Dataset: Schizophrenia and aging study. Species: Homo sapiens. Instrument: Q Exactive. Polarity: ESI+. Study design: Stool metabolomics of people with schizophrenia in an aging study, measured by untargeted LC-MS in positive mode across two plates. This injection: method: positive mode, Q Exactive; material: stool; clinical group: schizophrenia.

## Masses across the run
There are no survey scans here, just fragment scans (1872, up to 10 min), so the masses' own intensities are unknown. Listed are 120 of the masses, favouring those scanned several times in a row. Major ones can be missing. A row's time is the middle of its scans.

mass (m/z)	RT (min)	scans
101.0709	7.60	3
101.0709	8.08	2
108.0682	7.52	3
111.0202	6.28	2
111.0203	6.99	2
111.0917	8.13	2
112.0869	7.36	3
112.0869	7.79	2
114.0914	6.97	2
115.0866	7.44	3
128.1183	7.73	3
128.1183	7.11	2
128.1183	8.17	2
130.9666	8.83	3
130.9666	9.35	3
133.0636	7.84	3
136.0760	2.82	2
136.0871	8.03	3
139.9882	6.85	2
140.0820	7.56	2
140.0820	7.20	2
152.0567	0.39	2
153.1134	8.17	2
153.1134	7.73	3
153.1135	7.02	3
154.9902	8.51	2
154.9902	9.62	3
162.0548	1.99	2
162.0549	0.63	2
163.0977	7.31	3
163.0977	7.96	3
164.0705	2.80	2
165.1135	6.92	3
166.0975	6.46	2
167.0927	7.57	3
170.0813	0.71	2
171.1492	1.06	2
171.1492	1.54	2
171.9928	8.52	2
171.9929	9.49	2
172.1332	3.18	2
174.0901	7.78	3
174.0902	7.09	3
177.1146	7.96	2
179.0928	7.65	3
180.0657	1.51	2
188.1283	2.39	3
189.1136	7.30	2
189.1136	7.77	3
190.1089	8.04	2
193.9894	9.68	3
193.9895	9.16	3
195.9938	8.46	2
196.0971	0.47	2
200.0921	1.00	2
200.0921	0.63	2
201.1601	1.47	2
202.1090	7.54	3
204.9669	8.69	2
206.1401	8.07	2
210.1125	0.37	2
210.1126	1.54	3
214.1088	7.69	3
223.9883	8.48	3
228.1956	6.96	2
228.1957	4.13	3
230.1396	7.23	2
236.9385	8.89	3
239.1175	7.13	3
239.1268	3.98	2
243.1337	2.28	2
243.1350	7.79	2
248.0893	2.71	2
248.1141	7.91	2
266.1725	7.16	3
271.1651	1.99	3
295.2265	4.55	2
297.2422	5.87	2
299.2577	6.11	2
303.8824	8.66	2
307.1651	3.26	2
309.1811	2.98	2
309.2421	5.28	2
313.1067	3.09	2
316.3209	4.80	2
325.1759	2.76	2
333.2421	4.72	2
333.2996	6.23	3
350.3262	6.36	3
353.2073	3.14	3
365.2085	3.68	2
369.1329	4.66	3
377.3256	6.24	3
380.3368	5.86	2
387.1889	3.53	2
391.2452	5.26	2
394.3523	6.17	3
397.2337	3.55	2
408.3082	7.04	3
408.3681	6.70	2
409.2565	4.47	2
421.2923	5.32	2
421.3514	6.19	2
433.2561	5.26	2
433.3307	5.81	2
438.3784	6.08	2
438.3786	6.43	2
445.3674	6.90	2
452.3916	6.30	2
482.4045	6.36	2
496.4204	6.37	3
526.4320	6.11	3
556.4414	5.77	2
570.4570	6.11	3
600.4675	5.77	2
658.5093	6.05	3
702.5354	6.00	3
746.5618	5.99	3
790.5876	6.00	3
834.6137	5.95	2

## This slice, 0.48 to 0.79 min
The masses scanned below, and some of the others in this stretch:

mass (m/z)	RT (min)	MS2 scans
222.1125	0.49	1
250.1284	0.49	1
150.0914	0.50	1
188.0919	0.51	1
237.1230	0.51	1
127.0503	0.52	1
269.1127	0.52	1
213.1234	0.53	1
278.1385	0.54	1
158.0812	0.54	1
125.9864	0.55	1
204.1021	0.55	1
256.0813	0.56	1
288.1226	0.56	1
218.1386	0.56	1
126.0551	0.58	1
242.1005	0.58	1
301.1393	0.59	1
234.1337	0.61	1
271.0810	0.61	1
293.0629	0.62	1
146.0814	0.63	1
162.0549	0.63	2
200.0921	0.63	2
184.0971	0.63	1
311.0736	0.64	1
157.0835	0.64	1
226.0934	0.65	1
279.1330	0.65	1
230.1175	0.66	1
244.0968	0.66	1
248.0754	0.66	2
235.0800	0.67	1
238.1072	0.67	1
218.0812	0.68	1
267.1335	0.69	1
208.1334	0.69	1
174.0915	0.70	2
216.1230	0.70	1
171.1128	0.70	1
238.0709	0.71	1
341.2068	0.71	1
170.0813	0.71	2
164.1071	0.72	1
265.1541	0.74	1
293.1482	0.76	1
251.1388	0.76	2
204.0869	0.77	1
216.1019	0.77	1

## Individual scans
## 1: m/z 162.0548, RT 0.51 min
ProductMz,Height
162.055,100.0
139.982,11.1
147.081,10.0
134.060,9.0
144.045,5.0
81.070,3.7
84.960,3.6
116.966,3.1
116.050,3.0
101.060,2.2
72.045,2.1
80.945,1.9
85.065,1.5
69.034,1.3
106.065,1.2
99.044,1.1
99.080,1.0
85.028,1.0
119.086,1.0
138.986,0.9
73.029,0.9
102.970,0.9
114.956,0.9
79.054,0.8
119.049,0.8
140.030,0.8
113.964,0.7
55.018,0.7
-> C9H8NO2+; most likely C9H7NO2 as [M+H]+. No structure assigned.

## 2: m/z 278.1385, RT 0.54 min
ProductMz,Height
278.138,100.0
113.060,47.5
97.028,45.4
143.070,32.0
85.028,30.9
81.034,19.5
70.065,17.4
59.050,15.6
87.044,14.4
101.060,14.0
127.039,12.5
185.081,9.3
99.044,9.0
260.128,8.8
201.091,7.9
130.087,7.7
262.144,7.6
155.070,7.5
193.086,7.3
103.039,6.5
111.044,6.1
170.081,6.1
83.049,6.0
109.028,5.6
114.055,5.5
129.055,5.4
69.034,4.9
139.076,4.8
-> C15H20NO4+; most likely C15H19NO4 as [M+H]+. No structure assigned.
Fragment ions: 278.138: C15H20NO4+ precursor; 260.128: C15H18NO3+ loss of H2O; 201.091: C13H13O2+ loss of C2H7NO2; 193.086: C11H13O3+ loss of C4H7NO; 185.081: C9H13O4+ loss of C6H7N; 170.081: C8H12NO3+; 155.070: C8H11O3+; 143.070: C7H11O3+; 139.076: C8H11O2+; 130.087: C6H12NO2+; 129.055: C6H9O3+; 127.039: C6H7O3+; 114.055: C5H8NO2+; 113.060: C6H9O2+; 111.044: C6H7O2+; 109.028: C6H5O2+; 103.039: C4H7O3+; 101.060: C5H9O2+; 99.044: C5H7O2+; 97.028: C5H5O2+; 87.044: C4H7O2+; 85.028: C4H5O2+; 83.049: C5H7O+; 81.034: C5H5O+; 70.065: C4H8N+; 69.034: C4H5O+; 59.050: C3H7O+

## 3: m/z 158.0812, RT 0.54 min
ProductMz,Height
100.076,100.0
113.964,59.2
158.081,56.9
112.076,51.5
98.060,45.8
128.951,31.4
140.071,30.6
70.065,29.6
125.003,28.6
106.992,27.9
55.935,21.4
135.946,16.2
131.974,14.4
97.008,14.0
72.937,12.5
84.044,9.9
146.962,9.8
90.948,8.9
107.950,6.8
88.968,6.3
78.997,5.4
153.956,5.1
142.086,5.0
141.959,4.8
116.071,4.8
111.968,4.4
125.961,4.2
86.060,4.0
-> C7H12NO3+; most likely C7H11NO3 as [M+H]+. No structure assigned.
Fragment ions: 158.081: C7H12NO3+ precursor; 140.071: C7H10NO2+ loss of H2O; 116.071: C5H10NO2+ loss of C2H2O; 112.076: C6H10NO+ loss of CH2O2; 100.076: C5H10NO+ loss of C2H2O2; 98.060: C5H8NO+ loss of C2H4O2; 84.044: C4H6NO+ loss of C3H6O2; 70.065: C4H8N+ loss of C3H4O3
Structure candidates for C7H11NO3 [M+H]+, most likely first: N-acetylproline, CC(=O)N1CCCC1C(=O)O, p=0.14; other, p=0.86

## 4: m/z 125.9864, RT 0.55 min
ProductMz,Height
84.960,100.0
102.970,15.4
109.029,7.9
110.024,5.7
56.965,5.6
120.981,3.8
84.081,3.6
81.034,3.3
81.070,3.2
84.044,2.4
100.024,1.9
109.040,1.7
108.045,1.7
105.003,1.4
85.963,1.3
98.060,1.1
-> Likely calcium adduct ion: CaC3H4NO2+.

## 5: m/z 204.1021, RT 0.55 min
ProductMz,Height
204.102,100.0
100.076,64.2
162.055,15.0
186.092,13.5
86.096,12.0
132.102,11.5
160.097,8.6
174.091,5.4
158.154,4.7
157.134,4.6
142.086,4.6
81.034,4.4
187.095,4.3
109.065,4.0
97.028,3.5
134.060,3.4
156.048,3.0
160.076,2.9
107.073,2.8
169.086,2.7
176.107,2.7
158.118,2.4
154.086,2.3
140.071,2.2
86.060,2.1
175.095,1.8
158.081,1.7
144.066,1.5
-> Ion formula probably C12H14NO2+. A better scan would help confirm this.
Fragment ions: 204.102: C12H14NO2+ precursor; 186.092: C12H12NO+ loss of H2O; 176.107: C11H14NO+ loss of CO; 174.091: C11H12NO+ loss of CH2O; 162.055: C9H8NO2+ loss of C3H6; 160.076: C10H10NO+ loss of C2H4O; 134.060: C8H8NO+ loss of C4H6O; 109.065: C7H9O+ loss of C5H5NO; 100.076: C5H10NO+; 97.028: C5H5O2+; 81.034: C5H5O+

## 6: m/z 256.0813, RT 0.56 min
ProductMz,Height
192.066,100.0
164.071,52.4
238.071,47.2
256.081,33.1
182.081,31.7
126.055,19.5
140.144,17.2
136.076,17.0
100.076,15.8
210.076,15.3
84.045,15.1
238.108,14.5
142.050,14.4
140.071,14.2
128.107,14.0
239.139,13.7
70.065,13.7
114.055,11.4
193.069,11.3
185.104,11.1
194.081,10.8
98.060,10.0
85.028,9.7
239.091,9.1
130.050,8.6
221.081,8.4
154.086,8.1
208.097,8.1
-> C11H14NO6+; most likely C11H13NO6 as [M+H]+. No structure assigned. Likely class: Carboxylic acids and derivatives.
Fragment ions: 256.081: C11H14NO6+ precursor; 238.071: C11H12NO5+ loss of H2O; 210.076: C10H12NO4+ loss of CH2O2; 194.081: C10H12NO3+ loss of CH2O3; 192.066: C10H10NO3+ loss of CH2O2 + H2O; 182.081: C9H12NO3+ loss of C2H2O3; 164.071: C9H10NO2+ loss of C2H4O4; 154.086: C8H12NO2+; 142.050: C6H8NO3+; 140.071: C7H10NO2+; 136.076: C8H10NO+; 130.050: C5H8NO3+; 126.055: C6H8NO2+; 114.055: C5H8NO2+; 100.076: C5H10NO+; 98.060: C5H8NO+; 85.028: C4H5O2+; 84.045: C4H6NO+; 70.065: C4H8N+
Structure candidates for C11H13NO6 [M+H]+, most likely first: 2-(3,4-dimethyl-2,5-dioxopyrrol-1-yl)pentanedioic acid, CC1=C(C)C(=O)N(C(CCC(=O)O)C(=O)O)C1=O, p=0.11; other, p=0.89

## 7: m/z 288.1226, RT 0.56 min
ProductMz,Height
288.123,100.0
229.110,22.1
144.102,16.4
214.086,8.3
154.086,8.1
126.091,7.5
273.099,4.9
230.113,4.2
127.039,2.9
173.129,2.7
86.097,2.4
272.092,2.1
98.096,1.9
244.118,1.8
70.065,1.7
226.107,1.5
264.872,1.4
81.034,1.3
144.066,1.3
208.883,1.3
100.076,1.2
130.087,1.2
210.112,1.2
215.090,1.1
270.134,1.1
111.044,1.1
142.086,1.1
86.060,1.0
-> Ion formula probably C16H18NO4+.
Fragment ions: 288.123: C16H18NO4+ precursor; 273.099: C15H15NO4+•; 272.092: C15H14NO4+ loss of CH4; 229.110: C14H15NO2+•; 214.086: C13H12NO2+ loss of C3H6O2; 154.086: C8H12NO2+; 144.066: C6H10NO3+; 142.086: C7H12NO2+; 130.087: C6H12NO2+; 127.039: C6H7O3+; 126.091: C7H12NO+; 111.044: C6H7O2+; 100.076: C5H10NO+; 98.096: C6H12N+; 86.097: C5H12N+; 86.060: C4H8NO+; 81.034: C5H5O+; 70.065: C4H8N+

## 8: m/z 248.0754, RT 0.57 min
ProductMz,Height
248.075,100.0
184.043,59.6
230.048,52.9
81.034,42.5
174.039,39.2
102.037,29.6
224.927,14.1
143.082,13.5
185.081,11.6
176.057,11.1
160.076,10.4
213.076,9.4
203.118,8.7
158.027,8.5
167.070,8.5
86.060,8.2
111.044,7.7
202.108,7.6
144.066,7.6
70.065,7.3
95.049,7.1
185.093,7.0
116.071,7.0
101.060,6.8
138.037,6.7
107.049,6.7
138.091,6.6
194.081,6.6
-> The ion is C8H11N5NaO3+. This ion alone may not settle the call.

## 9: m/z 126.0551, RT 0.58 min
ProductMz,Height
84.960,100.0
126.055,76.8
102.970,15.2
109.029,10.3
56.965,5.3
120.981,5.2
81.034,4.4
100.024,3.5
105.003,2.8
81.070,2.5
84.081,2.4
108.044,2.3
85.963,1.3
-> The ion is C6H8NO2+. Some main peaks are unassigned, so the spectrum may be mixed.

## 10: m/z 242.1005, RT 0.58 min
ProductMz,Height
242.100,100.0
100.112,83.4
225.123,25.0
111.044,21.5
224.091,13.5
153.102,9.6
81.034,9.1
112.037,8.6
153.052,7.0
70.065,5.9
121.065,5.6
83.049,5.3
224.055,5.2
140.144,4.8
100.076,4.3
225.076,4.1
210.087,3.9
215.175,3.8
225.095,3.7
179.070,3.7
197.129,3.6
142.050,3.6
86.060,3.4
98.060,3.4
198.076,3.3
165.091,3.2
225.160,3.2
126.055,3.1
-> [M+Na]+ of C9H17NO5; best candidate, uncertain: pantothenic acid, CC(C)(CO)C(O)C(=O)NCCC(=O)O.
Fragment ions: 242.100: C9H17NNaO5+ precursor; 153.052: C6H10NaO3+ loss of C3H7NO2; 142.050: C6H8NO3+; 121.065: C8H9O+; 112.037: C3H7NNaO2+; 111.044: C6H7O2+; 100.112: C6H14N+; 100.076: C5H10NO+; 98.060: C5H8NO+; 86.060: C4H8NO+; 83.049: C5H7O+; 81.034: C5H5O+; 70.065: C4H8N+
Structure candidates for C9H17NO5 [M+Na]+, most likely first: pantothenic acid, CC(C)(CO)C(O)C(=O)NCCC(=O)O, p=0.62; other, p=0.38

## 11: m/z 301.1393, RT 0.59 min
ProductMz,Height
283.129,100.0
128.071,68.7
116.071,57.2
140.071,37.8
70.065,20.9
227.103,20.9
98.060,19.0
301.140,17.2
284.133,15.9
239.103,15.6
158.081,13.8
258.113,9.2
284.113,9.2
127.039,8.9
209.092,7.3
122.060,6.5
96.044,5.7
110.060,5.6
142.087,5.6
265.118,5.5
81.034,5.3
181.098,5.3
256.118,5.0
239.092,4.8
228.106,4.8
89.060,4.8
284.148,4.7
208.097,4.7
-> C13H21N2O6+; most likely C13H20N2O6 as [M+H]+. No structure assigned.
Fragment ions: 301.140: C13H21N2O6+ precursor; 284.113: C13H18NO6+ loss of NH3; 283.129: C13H19N2O5+ loss of H2O; 265.118: C13H17N2O4+ loss of 2 H2O; 256.118: C12H18NO5+ loss of CH3NO; 239.103: C11H15N2O4+ loss of C2H6O2; 239.092: C12H15O5+ loss of CH6N2O; 227.103: C10H15N2O4+ loss of C3H6O2; 209.092: C10H13N2O3+ loss of C3H8O3; 208.097: C11H14NO3+ loss of C2H7NO3; 181.098: C9H13N2O2+; 158.081: C7H12NO3+; 142.087: C7H12NO2+; 140.071: C7H10NO2+; 128.071: C6H10NO2+; 127.039: C6H7O3+; 122.060: C7H8NO+; 116.071: C5H10NO2+; 110.060: C6H8NO+; 98.060: C5H8NO+; 96.044: C5H6NO+; 89.060: C4H9O2+; 81.034: C5H5O+; 70.065: C4H8N+

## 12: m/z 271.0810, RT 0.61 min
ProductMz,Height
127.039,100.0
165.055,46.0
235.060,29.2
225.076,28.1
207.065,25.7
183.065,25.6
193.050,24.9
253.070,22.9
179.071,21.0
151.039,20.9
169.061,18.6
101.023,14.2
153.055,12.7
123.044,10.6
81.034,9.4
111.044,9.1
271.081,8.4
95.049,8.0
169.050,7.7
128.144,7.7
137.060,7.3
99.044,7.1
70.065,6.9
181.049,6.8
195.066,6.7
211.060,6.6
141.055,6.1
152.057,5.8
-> C12H15O7+; most likely C12H14O7 as [M+H]+. No structure assigned.
Fragment ions: 271.081: C12H15O7+ precursor; 253.070: C12H13O6+ loss of H2O; 235.060: C12H11O5+ loss of 2 H2O; 225.076: C11H13O5+ loss of CH2O2; 211.060: C10H11O5+ loss of C2H4O2; 207.065: C11H11O4+ loss of CH2O2 + H2O; 195.066: C10H11O4+ loss of C2H4O3; 193.050: C10H9O4+ loss of C2H6O3; 183.065: C9H11O4+ loss of C3H4O3; 181.049: C9H9O4+ loss of C3H6O3; 179.071: C10H11O3+ loss of C2H4O4; 169.050: C8H9O4+; 165.055: C9H9O3+; 153.055: C8H9O3+; 151.039: C8H7O3+; 141.055: C7H9O3+; 137.060: C8H9O2+; 127.039: C6H7O3+; 123.044: C7H7O2+; 111.044: C6H7O2+; 101.023: C4H5O3+; 99.044: C5H7O2+; 95.049: C6H7O+; 81.034: C5H5O+

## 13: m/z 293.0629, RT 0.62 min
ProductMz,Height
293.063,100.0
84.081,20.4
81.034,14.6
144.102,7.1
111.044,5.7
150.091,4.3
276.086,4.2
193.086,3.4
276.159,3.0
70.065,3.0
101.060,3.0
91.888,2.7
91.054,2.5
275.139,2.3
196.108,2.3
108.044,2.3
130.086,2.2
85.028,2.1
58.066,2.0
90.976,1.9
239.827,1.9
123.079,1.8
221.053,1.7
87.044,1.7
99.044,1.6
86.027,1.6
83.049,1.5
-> Appears at about the same time as scan 12, and the two masses fit one molecule, C12H14O7, as [M+H]+ there and [M+Na]+ here. From this scan alone: By mass alone: 144.102 C7H14NO2+, 130.086 C6H12NO2+, 111.044 C6H7O2+, 108.044 C6H6NO+, 101.060 C5H9O2+, 99.044 C5H7O2+, 91.054 C7H7+, 87.044 C4H7O2+, 85.028 C4H5O2+, 84.081 C5H10N+, 83.049 C5H7O+, 81.034 C5H5O+, 70.065 C4H8N+, 58.066 C3H8N+. Possible markers: 84.081 (lysine or pipecolate immonium).

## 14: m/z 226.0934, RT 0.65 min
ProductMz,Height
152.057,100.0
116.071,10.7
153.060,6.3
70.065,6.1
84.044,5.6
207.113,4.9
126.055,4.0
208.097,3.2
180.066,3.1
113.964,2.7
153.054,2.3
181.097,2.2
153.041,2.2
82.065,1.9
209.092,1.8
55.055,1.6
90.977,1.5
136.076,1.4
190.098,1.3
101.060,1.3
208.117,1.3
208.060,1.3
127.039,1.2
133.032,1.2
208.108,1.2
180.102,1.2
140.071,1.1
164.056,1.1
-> Tentatively Acyclovir, Nc1nc(O)c2ncn(COCCO)c2n1 or a related isomer (C8H11N5O3, [M+H]+). Likely class: Imidazopyrimidines.
Fragment ions: 152.057: C5H6N5O+ loss of C3H6O2; 116.071: C5H10NO2+; 84.044: C4H6NO+; 70.065: C4H8N+
Structure candidates for C8H11N5O3 [M+H]+, most likely first: Acyclovir, Nc1nc(O)c2ncn(COCCO)c2n1, p=0.34; 2-amino-7-(2-hydroxyethoxymethyl)-1H-purin-6-one, Nc1nc2ncn(COCCO)c2c(=O)[nH]1, p=0.10; 2-amino-1-(2-hydroxyethoxymethyl)-7H-purin-6-one, Nc1nc2nc[nH]c2c(=O)n1COCCO, p=0.03; other, p=0.53

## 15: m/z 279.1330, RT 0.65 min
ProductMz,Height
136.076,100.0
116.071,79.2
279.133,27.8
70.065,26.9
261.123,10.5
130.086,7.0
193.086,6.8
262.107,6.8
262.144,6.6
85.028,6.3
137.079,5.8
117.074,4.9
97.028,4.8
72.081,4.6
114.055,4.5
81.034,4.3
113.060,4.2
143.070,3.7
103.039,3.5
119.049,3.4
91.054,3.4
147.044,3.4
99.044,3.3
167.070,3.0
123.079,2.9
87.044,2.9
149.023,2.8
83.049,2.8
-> Tentative: tyrosyl-proline (C14H18N2O4, [M+H]+), NC(Cc1ccc(O)cc1)C(=O)N1CCCC1C(=O)O, or a close isomer.
Fragment ions: 279.133: C14H19N2O4+ precursor; 262.107: C14H16NO4+ loss of NH3; 149.023: C8H5O3+; 147.044: C9H7O2+; 136.076: C8H10NO+; 119.049: C8H7O+; 116.071: C5H10NO2+; 114.055: C5H8NO2+; 91.054: C7H7+; 85.028: C4H5O2+; 72.081: C4H10N+; 70.065: C4H8N+

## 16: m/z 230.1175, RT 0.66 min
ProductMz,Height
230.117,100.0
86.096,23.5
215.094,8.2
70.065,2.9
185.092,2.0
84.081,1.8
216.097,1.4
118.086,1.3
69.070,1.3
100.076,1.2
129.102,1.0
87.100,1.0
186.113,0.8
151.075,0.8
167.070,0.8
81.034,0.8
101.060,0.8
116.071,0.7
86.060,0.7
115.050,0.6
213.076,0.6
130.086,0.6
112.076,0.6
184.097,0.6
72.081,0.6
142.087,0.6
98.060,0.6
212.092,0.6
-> C14H16NO2+; most likely C14H15NO2 as [M+H]+. No structure assigned.

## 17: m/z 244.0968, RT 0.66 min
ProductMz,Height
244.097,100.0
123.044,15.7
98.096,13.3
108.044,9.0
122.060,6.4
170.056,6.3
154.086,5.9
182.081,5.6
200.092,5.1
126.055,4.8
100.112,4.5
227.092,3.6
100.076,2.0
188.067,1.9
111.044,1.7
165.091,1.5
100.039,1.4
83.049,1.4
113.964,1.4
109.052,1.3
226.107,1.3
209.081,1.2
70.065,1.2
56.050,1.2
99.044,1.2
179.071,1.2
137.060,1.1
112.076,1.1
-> The ion is C14H14NO3+. A better scan would help confirm this.

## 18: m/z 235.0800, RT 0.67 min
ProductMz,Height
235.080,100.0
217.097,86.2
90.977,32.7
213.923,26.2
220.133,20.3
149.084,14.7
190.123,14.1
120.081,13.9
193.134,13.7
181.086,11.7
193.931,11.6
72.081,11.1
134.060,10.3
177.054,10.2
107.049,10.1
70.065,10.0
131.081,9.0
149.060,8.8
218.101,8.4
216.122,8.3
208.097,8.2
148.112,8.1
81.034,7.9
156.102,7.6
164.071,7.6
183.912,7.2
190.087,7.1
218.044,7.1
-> The ion is C8H12N4NaO3+. This ion alone may not settle the call.

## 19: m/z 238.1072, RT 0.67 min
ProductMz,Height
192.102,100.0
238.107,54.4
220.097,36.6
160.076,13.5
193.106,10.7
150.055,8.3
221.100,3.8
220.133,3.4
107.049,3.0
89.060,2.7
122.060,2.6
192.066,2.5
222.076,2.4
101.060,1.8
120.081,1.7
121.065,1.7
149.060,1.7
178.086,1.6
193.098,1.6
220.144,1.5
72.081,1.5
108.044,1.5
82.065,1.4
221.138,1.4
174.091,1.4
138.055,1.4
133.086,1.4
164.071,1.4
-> C12H16NO4+; most likely C12H15NO4 as [M+H]+. No structure assigned.
Fragment ions: 238.107: C12H16NO4+ precursor; 220.097: C12H14NO3+ loss of H2O; 192.102: C11H14NO2+ loss of CH2O2; 160.076: C10H10NO+ loss of C2H6O3; 150.055: C8H8NO2+ loss of C4H8O2

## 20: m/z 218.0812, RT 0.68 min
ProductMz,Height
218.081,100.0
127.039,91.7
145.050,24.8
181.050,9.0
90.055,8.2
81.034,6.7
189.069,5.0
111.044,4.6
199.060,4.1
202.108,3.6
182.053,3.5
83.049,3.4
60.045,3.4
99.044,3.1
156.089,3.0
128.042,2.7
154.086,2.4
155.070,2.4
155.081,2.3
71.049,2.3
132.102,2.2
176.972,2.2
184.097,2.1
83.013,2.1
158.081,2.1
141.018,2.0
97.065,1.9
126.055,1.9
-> Ion formula probably C12H12NO3+. A better scan would help confirm this.
Fragment ions: 218.081: C12H12NO3+ precursor; 127.039: C6H7O3+ loss of C6H5N; 111.044: C6H7O2+; 81.034: C5H5O+

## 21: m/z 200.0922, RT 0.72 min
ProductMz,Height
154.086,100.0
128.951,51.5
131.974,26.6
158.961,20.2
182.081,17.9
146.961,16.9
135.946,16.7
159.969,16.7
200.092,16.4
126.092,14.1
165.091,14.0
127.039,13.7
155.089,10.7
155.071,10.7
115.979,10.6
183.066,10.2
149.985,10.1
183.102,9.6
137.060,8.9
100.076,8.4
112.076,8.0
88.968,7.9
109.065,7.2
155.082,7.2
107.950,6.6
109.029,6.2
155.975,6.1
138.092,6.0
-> Ion formula probably C9H14NO4+. A better scan would help confirm this.

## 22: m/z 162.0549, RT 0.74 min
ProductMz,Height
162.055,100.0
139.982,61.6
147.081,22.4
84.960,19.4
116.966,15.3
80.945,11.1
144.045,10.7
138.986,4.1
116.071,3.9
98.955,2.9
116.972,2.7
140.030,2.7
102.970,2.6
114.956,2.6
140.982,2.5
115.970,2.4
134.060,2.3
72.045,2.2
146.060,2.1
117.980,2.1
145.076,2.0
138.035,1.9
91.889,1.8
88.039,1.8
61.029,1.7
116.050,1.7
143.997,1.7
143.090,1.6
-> Likely magnesium adduct ion: MgC3H12N3OS+.

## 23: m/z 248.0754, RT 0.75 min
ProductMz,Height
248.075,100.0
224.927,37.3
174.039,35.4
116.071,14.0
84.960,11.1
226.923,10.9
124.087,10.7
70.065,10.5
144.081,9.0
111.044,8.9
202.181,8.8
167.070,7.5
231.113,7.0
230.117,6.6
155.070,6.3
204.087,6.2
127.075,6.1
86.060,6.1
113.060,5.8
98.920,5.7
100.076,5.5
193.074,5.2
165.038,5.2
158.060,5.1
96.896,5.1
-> Comes out with scan 14, and together they fit one molecule, C8H11N5O3, as [M+H]+ there and [M+Na]+ here. Without that clue: Neutral losses: CO2 to 204.087. By mass alone: 144.081 C10H10N+, 124.087 C6H10N3+, 116.071 C5H10NO2+, 113.060 C6H9O2+, 111.044 C6H7O2+, 100.076 C5H10NO+, 86.060 C4H8NO+, 70.065 C4H8N+. Possible markers: 70.065 (proline immonium).

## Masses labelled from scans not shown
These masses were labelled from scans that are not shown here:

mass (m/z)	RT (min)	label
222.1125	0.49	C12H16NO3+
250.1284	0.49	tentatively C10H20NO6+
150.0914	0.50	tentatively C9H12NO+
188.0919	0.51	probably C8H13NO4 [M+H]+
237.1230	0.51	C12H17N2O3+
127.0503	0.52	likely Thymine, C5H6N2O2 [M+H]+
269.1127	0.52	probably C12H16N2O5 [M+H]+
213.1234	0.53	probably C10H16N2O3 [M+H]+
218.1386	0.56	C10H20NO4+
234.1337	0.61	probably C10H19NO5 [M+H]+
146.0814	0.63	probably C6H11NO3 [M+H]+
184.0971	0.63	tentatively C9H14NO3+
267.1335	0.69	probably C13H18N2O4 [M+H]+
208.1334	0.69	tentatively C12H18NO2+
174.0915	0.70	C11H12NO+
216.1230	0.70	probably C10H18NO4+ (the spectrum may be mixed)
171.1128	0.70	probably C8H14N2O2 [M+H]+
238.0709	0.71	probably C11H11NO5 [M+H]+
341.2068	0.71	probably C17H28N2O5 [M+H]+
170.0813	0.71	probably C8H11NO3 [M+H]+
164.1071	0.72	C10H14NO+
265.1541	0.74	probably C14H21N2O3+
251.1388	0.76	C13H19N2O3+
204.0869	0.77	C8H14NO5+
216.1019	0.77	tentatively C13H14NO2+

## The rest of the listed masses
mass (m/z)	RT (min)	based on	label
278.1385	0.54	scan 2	probably C15H19NO4 [M+H]+
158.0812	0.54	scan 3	probably C7H11NO3 [M+H]+
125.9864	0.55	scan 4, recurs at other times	probably a calcium adduct ion (perhaps background, or a peak's tail)
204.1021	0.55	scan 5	tentatively C12H14NO2+
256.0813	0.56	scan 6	probably C11H13NO6 [M+H]+
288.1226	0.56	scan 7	tentatively C16H18NO4+
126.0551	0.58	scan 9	probably C6H8NO2+ (the spectrum may be mixed)
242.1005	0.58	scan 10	tentatively pantothenic acid, C9H17NO5 [M+Na]+
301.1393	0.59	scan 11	probably C13H20N2O6 [M+H]+
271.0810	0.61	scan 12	probably C12H14O7 [M+H]+
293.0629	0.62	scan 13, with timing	probably [M+Na]+ of the molecule that gives 271.0810 (C12H14O7)
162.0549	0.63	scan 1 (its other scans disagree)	probably C9H7NO2 [M+H]+
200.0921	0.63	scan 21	tentatively C9H14NO4+
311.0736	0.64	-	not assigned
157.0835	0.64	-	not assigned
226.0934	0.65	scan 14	tentatively Acyclovir or an isomer, C8H11N5O3 [M+H]+
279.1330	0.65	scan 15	tentatively tyrosyl-proline or an isomer, C14H18N2O4 [M+H]+
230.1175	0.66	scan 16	probably C14H15NO2 [M+H]+
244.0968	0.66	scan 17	probably C14H14NO3+
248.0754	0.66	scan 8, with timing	probably [M+Na]+ of the molecule that gives 226.0934 (tentatively Acyclovir or an isomer)
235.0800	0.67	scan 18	probably C8H12N4NaO3+
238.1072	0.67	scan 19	probably C12H15NO4 [M+H]+
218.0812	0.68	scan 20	tentatively C12H12NO3+
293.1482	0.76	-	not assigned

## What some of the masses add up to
- At 0.61 min, 2 masses probably come from one molecule, C12H14O7: 271.0810 [M+H]+ and 293.0629 [M+Na]+.
- At 0.65 min, 2 masses probably come from one molecule, tentatively Acyclovir or an isomer (C8H11N5O3): 226.0934 [M+H]+ and 248.0754 [M+Na]+.